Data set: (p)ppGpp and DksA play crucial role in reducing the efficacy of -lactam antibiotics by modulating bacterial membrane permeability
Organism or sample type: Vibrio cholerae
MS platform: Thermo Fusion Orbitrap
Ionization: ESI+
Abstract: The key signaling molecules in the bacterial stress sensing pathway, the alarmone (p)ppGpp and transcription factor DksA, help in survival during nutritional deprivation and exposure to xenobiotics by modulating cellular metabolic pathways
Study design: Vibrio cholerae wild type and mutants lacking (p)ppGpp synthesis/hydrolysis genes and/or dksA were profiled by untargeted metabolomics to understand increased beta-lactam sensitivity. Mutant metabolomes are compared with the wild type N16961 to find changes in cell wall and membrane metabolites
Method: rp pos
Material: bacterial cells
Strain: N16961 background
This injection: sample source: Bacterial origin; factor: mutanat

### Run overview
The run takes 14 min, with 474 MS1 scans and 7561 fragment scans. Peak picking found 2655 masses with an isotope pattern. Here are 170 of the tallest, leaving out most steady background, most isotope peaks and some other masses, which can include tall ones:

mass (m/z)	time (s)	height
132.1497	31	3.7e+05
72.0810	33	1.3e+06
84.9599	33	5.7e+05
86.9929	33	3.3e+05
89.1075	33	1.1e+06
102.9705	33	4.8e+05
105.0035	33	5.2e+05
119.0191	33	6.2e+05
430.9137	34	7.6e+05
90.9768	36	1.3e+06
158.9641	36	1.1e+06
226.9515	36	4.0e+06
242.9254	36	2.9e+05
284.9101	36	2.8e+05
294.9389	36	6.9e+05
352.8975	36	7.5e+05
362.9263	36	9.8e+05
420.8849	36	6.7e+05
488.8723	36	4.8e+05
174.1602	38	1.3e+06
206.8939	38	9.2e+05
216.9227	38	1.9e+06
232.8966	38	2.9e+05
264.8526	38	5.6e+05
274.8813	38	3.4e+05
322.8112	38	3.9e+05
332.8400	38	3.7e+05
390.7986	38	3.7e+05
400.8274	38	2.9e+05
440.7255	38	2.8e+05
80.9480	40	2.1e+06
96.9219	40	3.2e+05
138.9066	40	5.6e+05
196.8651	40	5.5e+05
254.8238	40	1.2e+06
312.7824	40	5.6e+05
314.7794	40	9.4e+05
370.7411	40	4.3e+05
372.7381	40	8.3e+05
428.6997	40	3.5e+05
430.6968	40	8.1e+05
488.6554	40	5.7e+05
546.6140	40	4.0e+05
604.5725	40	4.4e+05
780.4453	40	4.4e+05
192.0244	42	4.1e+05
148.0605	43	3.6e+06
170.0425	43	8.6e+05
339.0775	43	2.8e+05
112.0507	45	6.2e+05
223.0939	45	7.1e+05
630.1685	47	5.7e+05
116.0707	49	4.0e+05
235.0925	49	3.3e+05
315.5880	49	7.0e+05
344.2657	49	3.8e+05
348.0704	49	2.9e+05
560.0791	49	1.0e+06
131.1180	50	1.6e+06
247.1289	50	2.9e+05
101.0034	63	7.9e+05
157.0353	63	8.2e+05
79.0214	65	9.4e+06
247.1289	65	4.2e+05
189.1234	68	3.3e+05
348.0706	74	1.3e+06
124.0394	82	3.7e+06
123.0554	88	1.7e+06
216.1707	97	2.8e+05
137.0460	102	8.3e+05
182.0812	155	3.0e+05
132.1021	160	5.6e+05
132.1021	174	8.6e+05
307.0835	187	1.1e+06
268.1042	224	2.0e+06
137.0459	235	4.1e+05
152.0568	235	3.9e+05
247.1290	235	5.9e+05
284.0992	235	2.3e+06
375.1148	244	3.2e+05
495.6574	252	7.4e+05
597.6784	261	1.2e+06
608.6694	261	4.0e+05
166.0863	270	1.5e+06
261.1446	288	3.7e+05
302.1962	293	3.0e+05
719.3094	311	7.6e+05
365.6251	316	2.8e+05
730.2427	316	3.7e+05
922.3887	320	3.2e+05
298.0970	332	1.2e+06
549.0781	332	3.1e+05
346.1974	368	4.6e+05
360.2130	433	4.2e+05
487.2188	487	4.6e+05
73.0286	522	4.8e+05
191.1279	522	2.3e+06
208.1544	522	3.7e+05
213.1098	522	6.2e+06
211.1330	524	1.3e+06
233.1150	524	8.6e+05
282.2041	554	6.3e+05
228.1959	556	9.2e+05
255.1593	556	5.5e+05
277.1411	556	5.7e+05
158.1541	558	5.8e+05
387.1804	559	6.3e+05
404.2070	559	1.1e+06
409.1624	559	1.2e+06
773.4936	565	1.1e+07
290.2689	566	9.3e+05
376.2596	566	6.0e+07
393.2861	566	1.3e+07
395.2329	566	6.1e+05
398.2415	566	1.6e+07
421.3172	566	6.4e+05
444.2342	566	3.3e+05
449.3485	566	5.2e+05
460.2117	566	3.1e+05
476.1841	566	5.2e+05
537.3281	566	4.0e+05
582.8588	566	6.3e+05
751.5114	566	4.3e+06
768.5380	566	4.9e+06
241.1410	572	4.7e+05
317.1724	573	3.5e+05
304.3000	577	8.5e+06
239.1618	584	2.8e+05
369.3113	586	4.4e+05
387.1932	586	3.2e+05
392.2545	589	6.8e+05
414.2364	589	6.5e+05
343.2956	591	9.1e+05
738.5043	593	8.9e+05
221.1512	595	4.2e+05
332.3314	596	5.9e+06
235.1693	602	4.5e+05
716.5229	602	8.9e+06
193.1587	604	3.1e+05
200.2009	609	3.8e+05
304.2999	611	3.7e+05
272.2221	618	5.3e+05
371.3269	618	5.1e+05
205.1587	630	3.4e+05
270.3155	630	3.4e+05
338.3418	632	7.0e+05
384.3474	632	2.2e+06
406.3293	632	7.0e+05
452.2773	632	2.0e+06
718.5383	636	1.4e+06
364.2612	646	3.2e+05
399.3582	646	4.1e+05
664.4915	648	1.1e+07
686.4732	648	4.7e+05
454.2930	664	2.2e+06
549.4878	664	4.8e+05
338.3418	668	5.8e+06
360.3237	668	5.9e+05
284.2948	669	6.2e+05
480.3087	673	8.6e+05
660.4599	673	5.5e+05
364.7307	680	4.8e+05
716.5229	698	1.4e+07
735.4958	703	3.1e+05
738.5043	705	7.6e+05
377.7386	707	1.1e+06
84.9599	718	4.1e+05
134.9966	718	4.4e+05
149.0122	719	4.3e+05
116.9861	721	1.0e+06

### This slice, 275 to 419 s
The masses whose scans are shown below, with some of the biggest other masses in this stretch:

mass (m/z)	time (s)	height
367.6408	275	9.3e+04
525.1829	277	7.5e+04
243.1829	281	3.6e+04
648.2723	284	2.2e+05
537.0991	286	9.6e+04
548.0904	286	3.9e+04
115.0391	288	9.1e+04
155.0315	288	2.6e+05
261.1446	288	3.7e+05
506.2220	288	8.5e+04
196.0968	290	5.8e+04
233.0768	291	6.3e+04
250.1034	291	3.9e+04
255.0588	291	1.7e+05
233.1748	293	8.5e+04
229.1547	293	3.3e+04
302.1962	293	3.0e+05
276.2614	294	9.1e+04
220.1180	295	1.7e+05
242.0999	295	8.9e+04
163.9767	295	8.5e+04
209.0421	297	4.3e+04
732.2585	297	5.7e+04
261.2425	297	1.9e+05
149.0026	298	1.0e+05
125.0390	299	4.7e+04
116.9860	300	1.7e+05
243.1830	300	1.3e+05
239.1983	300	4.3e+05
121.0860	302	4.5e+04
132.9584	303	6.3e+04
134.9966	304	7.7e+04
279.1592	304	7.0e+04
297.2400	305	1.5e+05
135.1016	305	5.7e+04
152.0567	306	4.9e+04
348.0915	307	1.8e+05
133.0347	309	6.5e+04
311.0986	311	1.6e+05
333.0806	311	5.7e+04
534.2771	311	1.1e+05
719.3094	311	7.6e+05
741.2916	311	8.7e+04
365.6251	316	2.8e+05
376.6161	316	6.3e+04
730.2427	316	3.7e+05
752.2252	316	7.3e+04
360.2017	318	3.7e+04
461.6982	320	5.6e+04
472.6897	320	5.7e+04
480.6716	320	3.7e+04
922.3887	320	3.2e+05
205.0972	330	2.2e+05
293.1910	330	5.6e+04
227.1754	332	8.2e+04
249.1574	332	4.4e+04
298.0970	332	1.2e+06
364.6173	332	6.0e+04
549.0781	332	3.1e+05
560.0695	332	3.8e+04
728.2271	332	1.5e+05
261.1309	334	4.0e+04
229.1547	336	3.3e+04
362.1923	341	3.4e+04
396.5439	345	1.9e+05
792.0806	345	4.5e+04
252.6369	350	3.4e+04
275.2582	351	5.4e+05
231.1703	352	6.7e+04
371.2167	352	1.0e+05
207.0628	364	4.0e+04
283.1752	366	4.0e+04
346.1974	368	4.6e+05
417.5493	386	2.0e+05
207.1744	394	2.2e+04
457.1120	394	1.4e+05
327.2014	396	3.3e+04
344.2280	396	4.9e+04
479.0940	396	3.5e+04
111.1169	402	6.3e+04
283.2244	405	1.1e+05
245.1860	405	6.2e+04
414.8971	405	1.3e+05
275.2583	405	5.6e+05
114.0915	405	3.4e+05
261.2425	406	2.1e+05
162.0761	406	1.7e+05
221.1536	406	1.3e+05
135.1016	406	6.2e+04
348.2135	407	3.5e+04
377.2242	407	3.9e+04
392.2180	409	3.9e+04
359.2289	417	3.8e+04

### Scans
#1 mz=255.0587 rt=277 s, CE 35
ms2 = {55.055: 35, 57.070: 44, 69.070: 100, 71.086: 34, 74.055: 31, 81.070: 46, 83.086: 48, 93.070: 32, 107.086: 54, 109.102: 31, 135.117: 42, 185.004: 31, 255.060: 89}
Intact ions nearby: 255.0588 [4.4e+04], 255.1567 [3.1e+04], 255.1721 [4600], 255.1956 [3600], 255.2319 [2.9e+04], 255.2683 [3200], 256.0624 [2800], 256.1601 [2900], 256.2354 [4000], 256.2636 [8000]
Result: Tentatively CC(NC(=O)C(=O)NC(C)C(=O)O)C(=O)O (C8H12N2O6, [M+Na]+). Another ion of the same compound would help confirm this. The spectrum may be mixed.

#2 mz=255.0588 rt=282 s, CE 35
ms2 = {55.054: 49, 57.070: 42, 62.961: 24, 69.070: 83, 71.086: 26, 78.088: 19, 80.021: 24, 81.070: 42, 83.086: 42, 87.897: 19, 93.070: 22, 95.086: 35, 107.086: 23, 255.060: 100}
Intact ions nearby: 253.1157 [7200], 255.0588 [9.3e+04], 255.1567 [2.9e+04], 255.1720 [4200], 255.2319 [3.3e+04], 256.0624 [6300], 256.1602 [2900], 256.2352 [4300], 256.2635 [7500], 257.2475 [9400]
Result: Tentatively CC(NC(=O)C(=O)NC(C)C(=O)O)C(=O)O (C8H12N2O6, [M+Na]+). Another ion of the same compound would help confirm this.

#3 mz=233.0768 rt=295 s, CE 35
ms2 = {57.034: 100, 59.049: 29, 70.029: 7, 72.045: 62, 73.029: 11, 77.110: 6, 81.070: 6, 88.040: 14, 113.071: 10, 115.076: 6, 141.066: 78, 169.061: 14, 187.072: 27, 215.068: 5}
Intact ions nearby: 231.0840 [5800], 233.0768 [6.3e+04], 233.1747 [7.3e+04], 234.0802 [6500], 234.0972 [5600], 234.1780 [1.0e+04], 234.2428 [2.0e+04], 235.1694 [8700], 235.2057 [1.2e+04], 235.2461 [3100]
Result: This mass peaks at the same time as that of scan 1, and the two masses fit one molecule, C8H12N2O6, as [M+Na]+ there and [M+H]+ here. Tentatively CC(NC(=O)C(=O)NC(C)C(=O)O)C(=O)O (C8H12N2O6, [M+H]+). The spectrum may be mixed.
Ranked candidates for C8H12N2O6 [M+H]+:
  CC(NC(=O)C(=O)NC(C)C(=O)O)C(=O)O, p=0.64
  not listed, p=0.36

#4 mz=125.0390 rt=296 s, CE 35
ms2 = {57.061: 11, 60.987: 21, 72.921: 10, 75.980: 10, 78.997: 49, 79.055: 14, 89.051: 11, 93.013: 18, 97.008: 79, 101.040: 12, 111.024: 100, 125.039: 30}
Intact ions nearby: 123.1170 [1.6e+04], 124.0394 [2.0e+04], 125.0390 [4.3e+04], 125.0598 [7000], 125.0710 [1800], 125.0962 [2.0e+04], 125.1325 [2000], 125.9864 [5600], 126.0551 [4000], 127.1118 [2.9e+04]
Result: Probably not a sample metabolite as such: aluminium adduct ion, AlC2H10O4+.

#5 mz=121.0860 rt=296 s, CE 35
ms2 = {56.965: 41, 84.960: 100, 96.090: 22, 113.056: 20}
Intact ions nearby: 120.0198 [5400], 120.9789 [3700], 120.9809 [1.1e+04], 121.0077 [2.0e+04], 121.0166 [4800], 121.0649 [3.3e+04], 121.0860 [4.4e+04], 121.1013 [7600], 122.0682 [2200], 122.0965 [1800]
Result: Best ion formula, uncertain: C5H13O3+. Some main peaks are unassigned, so the spectrum may be mixed. The spectrum may be mixed.

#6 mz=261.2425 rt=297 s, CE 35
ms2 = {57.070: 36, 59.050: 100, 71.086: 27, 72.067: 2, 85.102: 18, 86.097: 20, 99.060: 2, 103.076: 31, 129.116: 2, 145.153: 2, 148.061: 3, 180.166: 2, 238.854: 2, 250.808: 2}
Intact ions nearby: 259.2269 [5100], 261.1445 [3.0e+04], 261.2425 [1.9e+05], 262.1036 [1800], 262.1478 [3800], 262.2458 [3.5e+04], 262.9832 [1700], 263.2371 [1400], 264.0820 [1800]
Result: Fragments with one fitting formula: 103.076 C5H11O2+, 85.102 C6H13+, 71.086 C5H11+, 59.050 C3H7O+, 57.070 C4H9+. No confident formula. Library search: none.

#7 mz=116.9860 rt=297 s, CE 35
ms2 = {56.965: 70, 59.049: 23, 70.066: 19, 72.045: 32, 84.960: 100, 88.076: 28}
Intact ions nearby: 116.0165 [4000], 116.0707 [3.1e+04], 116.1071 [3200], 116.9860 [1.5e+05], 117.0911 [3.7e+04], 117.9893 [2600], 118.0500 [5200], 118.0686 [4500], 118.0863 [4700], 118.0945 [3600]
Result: Likely inorganic or metal-containing ion. This scan alone may not settle the call.

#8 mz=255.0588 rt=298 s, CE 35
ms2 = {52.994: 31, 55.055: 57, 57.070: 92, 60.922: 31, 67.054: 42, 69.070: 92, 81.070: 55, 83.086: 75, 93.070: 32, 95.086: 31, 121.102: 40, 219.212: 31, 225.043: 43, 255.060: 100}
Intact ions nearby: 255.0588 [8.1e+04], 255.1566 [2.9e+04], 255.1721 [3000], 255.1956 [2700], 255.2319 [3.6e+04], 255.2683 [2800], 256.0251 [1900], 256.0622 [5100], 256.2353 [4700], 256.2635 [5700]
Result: Tentatively CC(NC(=O)C(=O)NC(C)C(=O)O)C(=O)O (C8H12N2O6, [M+Na]+). Another ion of the same compound would help confirm this.

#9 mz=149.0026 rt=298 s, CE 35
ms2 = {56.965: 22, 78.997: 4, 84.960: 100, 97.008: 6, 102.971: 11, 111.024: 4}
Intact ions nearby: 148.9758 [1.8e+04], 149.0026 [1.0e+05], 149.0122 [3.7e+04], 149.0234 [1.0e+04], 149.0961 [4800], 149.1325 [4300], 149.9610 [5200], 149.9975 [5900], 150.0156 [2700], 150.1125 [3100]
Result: Probably not a sample metabolite as such: calcium adduct ion, CaC5H5N2O+.

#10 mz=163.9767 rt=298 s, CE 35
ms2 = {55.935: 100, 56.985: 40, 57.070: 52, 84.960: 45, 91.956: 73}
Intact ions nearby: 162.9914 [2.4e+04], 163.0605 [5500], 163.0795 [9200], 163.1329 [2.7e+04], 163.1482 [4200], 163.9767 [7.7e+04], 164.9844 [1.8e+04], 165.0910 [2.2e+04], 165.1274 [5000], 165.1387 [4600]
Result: Likely inorganic or metal-containing ion.

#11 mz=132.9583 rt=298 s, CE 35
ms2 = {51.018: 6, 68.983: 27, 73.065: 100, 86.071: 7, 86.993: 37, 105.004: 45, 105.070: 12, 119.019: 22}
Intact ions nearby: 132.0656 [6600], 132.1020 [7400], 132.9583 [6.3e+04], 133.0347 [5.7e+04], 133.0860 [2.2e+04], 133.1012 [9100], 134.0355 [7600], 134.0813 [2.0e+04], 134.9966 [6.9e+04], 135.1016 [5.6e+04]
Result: No confident formula. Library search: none. The spectrum may be mixed.

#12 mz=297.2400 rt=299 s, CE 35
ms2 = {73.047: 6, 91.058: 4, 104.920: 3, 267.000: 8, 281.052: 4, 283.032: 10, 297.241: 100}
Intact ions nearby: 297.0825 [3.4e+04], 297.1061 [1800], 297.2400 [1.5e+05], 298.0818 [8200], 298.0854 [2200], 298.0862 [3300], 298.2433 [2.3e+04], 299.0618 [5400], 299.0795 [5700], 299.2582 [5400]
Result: Composition C16H34NaO3+; not identified further. Another ion of the same compound would help confirm this.

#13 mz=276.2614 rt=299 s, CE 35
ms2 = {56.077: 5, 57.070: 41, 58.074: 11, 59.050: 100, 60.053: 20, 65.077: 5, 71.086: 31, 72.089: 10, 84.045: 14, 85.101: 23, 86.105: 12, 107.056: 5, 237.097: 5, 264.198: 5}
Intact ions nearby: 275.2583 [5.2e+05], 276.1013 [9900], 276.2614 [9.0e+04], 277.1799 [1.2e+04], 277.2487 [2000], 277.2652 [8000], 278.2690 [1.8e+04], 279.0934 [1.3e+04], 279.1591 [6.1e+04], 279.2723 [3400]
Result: C16H35O3+; most likely C16H34O3 as [M+H]+. No structure assigned. The selected precursor is its M+1 isotope peak.

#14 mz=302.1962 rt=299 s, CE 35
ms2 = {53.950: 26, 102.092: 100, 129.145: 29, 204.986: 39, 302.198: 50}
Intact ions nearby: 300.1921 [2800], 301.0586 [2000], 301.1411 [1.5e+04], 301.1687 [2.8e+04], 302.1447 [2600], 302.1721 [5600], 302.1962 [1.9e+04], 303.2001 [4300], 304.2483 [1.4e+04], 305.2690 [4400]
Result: Best ion formula, uncertain: C15H28NO5+.

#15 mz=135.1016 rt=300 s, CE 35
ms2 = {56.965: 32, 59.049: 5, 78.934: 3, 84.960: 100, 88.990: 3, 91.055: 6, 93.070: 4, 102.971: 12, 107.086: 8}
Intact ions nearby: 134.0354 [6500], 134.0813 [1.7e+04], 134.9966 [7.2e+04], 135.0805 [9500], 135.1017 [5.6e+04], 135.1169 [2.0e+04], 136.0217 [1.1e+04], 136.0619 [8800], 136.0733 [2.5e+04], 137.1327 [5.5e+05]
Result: Best ion formula, uncertain: C6H15O3+. Some main peaks are unassigned, so the spectrum may be mixed. The spectrum may be mixed.

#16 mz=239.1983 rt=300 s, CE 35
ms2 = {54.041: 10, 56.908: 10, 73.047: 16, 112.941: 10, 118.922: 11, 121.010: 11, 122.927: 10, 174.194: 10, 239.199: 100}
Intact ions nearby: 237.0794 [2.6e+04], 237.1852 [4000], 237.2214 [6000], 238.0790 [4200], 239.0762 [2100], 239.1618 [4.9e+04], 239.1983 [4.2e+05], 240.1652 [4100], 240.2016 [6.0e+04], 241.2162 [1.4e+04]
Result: Composition C13H28NaO2+; not identified further. Another ion of the same compound would help confirm this.

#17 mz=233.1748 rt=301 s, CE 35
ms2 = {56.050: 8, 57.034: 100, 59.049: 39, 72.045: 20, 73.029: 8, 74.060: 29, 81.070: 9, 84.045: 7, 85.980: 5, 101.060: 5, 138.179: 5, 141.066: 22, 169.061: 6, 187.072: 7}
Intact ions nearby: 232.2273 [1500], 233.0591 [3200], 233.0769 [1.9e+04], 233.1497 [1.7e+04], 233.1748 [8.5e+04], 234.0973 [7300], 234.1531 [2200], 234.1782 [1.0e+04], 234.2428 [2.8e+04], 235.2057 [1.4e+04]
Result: Best ion formula, uncertain: C12H25O4+. This scan alone may not settle the call.

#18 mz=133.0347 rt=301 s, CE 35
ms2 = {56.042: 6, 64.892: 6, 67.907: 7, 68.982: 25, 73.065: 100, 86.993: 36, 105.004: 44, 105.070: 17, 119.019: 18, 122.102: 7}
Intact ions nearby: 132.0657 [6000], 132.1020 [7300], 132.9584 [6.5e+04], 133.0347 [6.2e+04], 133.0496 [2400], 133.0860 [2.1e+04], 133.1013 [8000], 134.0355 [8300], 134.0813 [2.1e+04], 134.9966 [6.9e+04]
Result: Probably not a sample metabolite as such: magnesium adduct ion, MgC3H9O4+. The spectrum may be mixed.

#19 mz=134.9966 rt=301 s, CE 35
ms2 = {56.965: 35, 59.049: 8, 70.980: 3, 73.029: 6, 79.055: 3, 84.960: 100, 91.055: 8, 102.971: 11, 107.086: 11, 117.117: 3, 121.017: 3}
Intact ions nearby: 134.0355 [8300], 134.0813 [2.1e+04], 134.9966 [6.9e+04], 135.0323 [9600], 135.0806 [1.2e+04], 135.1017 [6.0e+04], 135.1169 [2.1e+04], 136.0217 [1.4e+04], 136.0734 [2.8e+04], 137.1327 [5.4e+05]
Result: Probably not a sample metabolite as such: calcium adduct ion, CaC2H7O4+. The spectrum may be mixed.

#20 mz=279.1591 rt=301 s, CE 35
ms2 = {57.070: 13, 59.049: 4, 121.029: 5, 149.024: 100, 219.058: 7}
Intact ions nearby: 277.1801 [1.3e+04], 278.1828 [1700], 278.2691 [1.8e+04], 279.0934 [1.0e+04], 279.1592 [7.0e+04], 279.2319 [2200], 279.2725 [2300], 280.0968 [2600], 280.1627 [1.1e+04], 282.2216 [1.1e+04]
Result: [M+H]+ of C16H22O4; probably Dibutyl phthalate, CCCCOC(=O)c1ccccc1C(=O)OCCCC or a near isomer.

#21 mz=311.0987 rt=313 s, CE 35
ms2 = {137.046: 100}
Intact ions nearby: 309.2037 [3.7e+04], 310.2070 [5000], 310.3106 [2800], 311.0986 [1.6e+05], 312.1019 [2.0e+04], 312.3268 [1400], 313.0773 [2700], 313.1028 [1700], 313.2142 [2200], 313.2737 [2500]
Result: C12H15N4O6+; most likely C12H14N4O6 as [M+H]+. No structure assigned. This scan alone may not settle the call.
Ranked candidates for C12H14N4O6 [M+H]+:
  CC(=O)OCC1OC(n2cnc3c(=O)[nH]cnc32)C(O)C1O, p=0.25
  not listed, p=0.75

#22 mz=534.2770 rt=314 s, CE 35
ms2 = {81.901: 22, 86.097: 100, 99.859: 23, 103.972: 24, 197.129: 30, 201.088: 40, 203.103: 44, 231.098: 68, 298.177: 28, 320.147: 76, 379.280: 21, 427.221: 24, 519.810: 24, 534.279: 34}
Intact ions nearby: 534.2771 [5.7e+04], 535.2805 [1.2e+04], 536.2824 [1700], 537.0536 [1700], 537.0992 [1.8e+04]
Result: Best ion formula, uncertain: C22H40N5O10+.

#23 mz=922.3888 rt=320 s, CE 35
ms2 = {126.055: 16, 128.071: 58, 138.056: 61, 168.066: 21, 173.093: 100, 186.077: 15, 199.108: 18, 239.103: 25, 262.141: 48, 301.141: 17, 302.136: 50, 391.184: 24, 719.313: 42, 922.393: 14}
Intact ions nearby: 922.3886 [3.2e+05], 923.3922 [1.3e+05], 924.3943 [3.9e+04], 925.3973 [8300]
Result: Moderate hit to (NAG)(anNAM)-AemA, CC(=O)NC1C(OC2C3COC(O3)C(NC(C)=O)C2OC(C)C(=O)NC(C)C(=O)NC(CCC(=O)NC(CCCC(N)C(=O)O)C(=O)NC(C)C(=O)O)C(=O)O)OC(CO)C(O)C1O; C37H59N7O20 as [M+H]+. The formula is firmer than the structure.

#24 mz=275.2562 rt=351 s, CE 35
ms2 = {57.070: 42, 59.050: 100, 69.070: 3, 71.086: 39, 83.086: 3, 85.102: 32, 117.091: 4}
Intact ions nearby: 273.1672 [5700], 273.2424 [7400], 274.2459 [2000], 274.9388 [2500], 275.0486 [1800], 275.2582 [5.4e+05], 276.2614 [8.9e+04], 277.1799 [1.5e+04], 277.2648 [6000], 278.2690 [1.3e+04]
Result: Fragments with one fitting formula: 71.086 C5H11+, 59.050 C3H7O+, 57.070 C4H9+. No confident formula. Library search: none.

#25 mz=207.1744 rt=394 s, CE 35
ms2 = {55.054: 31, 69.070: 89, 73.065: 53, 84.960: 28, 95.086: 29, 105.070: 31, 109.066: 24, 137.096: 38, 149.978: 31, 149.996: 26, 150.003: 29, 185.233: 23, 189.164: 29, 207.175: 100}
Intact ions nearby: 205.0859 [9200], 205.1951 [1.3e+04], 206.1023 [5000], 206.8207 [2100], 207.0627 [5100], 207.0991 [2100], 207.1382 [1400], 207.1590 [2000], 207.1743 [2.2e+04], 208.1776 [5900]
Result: Composition C14H23O+; not identified further.

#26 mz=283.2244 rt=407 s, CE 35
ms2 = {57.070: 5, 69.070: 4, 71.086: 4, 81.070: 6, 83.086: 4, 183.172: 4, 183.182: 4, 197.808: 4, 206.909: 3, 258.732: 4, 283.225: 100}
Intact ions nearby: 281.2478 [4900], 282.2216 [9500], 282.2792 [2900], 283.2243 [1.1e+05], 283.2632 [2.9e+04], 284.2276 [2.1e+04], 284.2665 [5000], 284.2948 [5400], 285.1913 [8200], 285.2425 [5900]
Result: C15H32NaO3+; most likely C15H32O3 as [M+Na]+. No structure assigned. Another ion of the same compound would help confirm this.

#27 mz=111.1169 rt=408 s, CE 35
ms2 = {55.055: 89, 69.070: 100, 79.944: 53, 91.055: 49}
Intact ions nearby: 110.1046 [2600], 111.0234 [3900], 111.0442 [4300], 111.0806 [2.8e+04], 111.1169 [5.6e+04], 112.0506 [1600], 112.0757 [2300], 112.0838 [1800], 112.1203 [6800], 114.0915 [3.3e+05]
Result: Fragment formulas: 69.070 C5H9+, 55.055 C4H7+. Composition C8H15+; not identified further.

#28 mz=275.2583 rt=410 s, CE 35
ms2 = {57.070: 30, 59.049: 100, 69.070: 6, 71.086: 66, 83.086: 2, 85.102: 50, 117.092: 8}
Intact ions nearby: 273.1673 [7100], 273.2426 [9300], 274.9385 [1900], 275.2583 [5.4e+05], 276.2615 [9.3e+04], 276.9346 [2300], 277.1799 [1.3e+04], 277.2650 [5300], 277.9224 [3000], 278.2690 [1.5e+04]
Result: C16H35O3+; most likely C16H34O3 as [M+H]+. No structure assigned.
Ranked candidates for C16H34O3 [M+H]+:
  1-(1-decoxypropan-2-yloxy)propan-2-ol, CCCCCCCCCCOCC(C)OCC(C)O, p=0.11
  CC(C)CCCC(C)CCOCC(C)OCC(C)O (in silico), p=0.08
  not listed, p=0.81

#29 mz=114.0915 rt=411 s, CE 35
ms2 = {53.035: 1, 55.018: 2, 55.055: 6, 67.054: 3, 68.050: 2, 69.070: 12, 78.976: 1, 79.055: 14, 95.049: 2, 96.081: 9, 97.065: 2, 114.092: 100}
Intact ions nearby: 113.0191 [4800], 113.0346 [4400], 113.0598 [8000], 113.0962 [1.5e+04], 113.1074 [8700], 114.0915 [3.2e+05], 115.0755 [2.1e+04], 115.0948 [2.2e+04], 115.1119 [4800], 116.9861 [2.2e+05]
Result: Composition C6H12NO+; not identified further.

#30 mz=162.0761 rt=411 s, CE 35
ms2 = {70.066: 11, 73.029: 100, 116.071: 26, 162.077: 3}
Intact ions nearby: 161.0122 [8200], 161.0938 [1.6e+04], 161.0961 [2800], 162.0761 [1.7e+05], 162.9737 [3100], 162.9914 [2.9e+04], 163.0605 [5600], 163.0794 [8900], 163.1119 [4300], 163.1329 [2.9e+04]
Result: Composition C6H12NO4+; not identified further.

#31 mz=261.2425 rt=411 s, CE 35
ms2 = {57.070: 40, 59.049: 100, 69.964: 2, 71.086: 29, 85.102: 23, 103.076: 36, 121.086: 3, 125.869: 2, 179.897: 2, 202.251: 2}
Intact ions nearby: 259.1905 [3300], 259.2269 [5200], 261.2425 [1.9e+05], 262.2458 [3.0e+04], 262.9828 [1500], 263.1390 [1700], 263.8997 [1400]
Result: C15H33O3+; most likely C15H32O3 as [M+H]+. No structure assigned.
Ranked candidates for C15H32O3 [M+H]+:
  1-[2-(2-methoxyethoxy)ethoxy]decane, CCCCCCCCCCOCCOCCOC, p=0.45
  not listed, p=0.55

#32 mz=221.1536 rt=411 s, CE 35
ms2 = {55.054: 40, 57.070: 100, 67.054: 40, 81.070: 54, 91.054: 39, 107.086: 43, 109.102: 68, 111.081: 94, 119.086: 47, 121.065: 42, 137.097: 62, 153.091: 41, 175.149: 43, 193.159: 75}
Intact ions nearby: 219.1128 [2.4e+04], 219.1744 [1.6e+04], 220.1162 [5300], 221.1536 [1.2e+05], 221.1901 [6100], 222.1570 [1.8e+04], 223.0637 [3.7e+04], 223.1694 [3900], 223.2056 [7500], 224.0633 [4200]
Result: Composition C14H21O2+; not identified further.

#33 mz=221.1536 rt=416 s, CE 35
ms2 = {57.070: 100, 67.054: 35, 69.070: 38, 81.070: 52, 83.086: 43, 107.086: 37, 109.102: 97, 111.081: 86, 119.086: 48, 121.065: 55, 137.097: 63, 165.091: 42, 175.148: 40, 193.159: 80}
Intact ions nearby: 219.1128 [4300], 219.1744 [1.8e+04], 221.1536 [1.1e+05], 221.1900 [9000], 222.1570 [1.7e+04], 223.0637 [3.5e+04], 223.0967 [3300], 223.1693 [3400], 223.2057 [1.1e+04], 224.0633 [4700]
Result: Composition C14H21O2+; not identified further.

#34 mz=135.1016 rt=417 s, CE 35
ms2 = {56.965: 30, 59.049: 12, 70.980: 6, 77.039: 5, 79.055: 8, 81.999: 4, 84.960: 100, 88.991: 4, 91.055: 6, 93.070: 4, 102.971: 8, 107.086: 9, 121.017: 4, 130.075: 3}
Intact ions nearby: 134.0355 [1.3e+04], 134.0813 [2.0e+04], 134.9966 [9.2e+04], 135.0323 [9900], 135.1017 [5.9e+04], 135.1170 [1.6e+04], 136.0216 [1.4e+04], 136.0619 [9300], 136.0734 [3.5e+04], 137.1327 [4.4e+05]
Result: Best ion formula, uncertain: C6H15O3+. Some main peaks are unassigned, so the spectrum may be mixed. The spectrum may be mixed.

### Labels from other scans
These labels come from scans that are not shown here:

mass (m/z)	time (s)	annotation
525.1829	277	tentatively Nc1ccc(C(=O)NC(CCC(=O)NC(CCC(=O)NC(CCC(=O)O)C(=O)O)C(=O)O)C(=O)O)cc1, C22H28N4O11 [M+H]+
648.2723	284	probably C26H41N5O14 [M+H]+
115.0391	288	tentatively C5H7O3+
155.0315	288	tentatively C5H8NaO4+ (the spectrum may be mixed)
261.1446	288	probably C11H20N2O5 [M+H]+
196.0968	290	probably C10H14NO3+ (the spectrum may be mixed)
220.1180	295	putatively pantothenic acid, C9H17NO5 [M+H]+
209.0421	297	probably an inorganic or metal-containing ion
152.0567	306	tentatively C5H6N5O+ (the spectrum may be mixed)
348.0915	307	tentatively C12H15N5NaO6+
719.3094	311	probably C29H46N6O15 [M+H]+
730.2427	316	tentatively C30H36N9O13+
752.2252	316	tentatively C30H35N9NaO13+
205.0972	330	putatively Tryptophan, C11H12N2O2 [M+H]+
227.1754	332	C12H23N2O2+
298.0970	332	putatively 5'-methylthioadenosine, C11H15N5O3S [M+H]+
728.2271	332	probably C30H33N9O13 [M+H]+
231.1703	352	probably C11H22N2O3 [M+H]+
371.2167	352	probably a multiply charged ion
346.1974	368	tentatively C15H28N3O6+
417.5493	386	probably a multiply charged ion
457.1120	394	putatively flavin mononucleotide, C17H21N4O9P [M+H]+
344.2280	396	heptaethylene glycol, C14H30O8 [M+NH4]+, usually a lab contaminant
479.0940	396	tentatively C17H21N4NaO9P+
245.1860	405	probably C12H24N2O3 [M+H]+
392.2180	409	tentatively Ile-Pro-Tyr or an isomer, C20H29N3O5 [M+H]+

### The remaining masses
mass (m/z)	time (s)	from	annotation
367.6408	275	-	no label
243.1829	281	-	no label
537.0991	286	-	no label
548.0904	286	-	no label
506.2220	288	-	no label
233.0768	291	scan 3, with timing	probably [M+H]+ of the molecule that gives 255.0588 (tentatively CC(NC(=O)C(=O)NC(C)C(=O)O)C(=O)O)
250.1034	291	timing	probably [M+NH4]+ of the molecule that gives 255.0588 (tentatively CC(NC(=O)C(=O)NC(C)C(=O)O)C(=O)O)
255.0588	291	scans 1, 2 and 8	tentatively CC(NC(=O)C(=O)NC(C)C(=O)O)C(=O)O, C8H12N2O6 [M+Na]+ (the spectrum may be mixed)
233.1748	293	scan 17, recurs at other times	tentatively C12H25O4+ (perhaps background, or a peak's tail)
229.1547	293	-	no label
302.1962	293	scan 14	tentatively C15H28NO5+
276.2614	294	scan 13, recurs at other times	perhaps an isotope peak of C16H35O3+ (perhaps background, or a peak's tail)
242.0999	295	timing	probably [M+Na]+ of the molecule that gives 220.1180 (putatively pantothenic acid)
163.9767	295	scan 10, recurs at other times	probably an inorganic or metal-containing ion (perhaps background, or a peak's tail)
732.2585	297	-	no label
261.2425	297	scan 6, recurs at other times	no label (perhaps background, or a peak's tail)
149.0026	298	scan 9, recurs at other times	probably a calcium adduct ion (perhaps background, or a peak's tail)
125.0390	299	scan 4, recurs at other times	probably an aluminium adduct ion (perhaps background, or a peak's tail)
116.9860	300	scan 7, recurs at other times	probably an inorganic or metal-containing ion (perhaps background, or a peak's tail)
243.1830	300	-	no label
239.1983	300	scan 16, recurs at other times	probably C13H28NaO2+ (perhaps background, or a peak's tail)
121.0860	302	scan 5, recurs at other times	tentatively C5H13O3+ (the spectrum may be mixed) (perhaps background, or a peak's tail)
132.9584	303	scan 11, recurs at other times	no label (perhaps background, or a peak's tail)
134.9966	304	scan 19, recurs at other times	probably a calcium adduct ion (perhaps background, or a peak's tail)
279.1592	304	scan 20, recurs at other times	likely Dibutyl phthalate or an isomer, C16H22O4 [M+H]+, usually a lab contaminant (perhaps background, or a peak's tail)
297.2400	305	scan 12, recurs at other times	probably C16H34NaO3+ (perhaps background, or a peak's tail)
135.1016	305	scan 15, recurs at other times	tentatively C6H15O3+ (the spectrum may be mixed) (perhaps background, or a peak's tail)
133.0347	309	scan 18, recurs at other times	probably a magnesium adduct ion (perhaps background, or a peak's tail)
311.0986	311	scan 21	probably C12H14N4O6 [M+H]+
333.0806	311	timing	probably [M+Na]+ of the molecule that gives 311.0986 (C12H14N4O6)
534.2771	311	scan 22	tentatively C22H40N5O10+
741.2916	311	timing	probably [M+Na]+ of the molecule that gives 719.3094 (C29H46N6O15)
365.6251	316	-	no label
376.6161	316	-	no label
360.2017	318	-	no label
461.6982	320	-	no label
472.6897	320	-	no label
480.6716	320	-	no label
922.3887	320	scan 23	tentatively (NAG)(anNAM)-AemA or an isomer, C37H59N7O20 [M+H]+
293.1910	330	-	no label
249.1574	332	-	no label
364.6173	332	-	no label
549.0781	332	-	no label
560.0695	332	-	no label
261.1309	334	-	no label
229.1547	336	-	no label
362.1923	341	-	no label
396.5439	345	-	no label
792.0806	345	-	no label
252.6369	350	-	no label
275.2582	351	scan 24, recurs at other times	no label (perhaps background, or a peak's tail)
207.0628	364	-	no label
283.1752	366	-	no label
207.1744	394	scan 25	C14H23O+
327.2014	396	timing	probably [M+H]+ of the molecule that gives 344.2280 (heptaethylene glycol), usually a lab contaminant
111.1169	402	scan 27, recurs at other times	C8H15+ (perhaps background, or a peak's tail)
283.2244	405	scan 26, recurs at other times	probably C15H32O3 [M+Na]+ (perhaps background, or a peak's tail)
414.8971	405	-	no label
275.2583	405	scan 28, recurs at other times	probably C16H34O3 [M+H]+ (perhaps background, or a peak's tail)
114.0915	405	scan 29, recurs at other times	C6H12NO+ (perhaps background, or a peak's tail)
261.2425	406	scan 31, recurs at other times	probably C15H32O3 [M+H]+ (perhaps background, or a peak's tail)
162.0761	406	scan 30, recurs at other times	C6H12NO4+ (perhaps background, or a peak's tail)
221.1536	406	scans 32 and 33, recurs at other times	C14H21O2+ (perhaps background, or a peak's tail)
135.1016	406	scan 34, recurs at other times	tentatively C6H15O3+ (the spectrum may be mixed) (perhaps background, or a peak's tail)
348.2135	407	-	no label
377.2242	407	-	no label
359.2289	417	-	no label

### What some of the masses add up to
- At 291 s, 3 masses probably come from one molecule, tentatively CC(NC(=O)C(=O)NC(C)C(=O)O)C(=O)O (C8H12N2O6): 255.0588 [M+Na]+, 233.0768 [M+H]+ and 250.1034 [M+NH4]+.
- At 295 s, 2 masses probably come from one molecule, putatively pantothenic acid (C9H17NO5): 220.1180 [M+H]+ and 242.0999 [M+Na]+.
- At 311 s, 2 masses probably come from one molecule, C12H14N4O6: 311.0986 [M+H]+ and 333.0806 [M+Na]+.
- At 311 s, 2 masses probably come from one molecule, C29H46N6O15: 719.3094 [M+H]+ and 741.2916 [M+Na]+.
- At 396 s, 2 masses probably come from one molecule, heptaethylene glycol (C14H30O8), usually a lab contaminant: 344.2280 [M+NH4]+ and 327.2014 [M+H]+.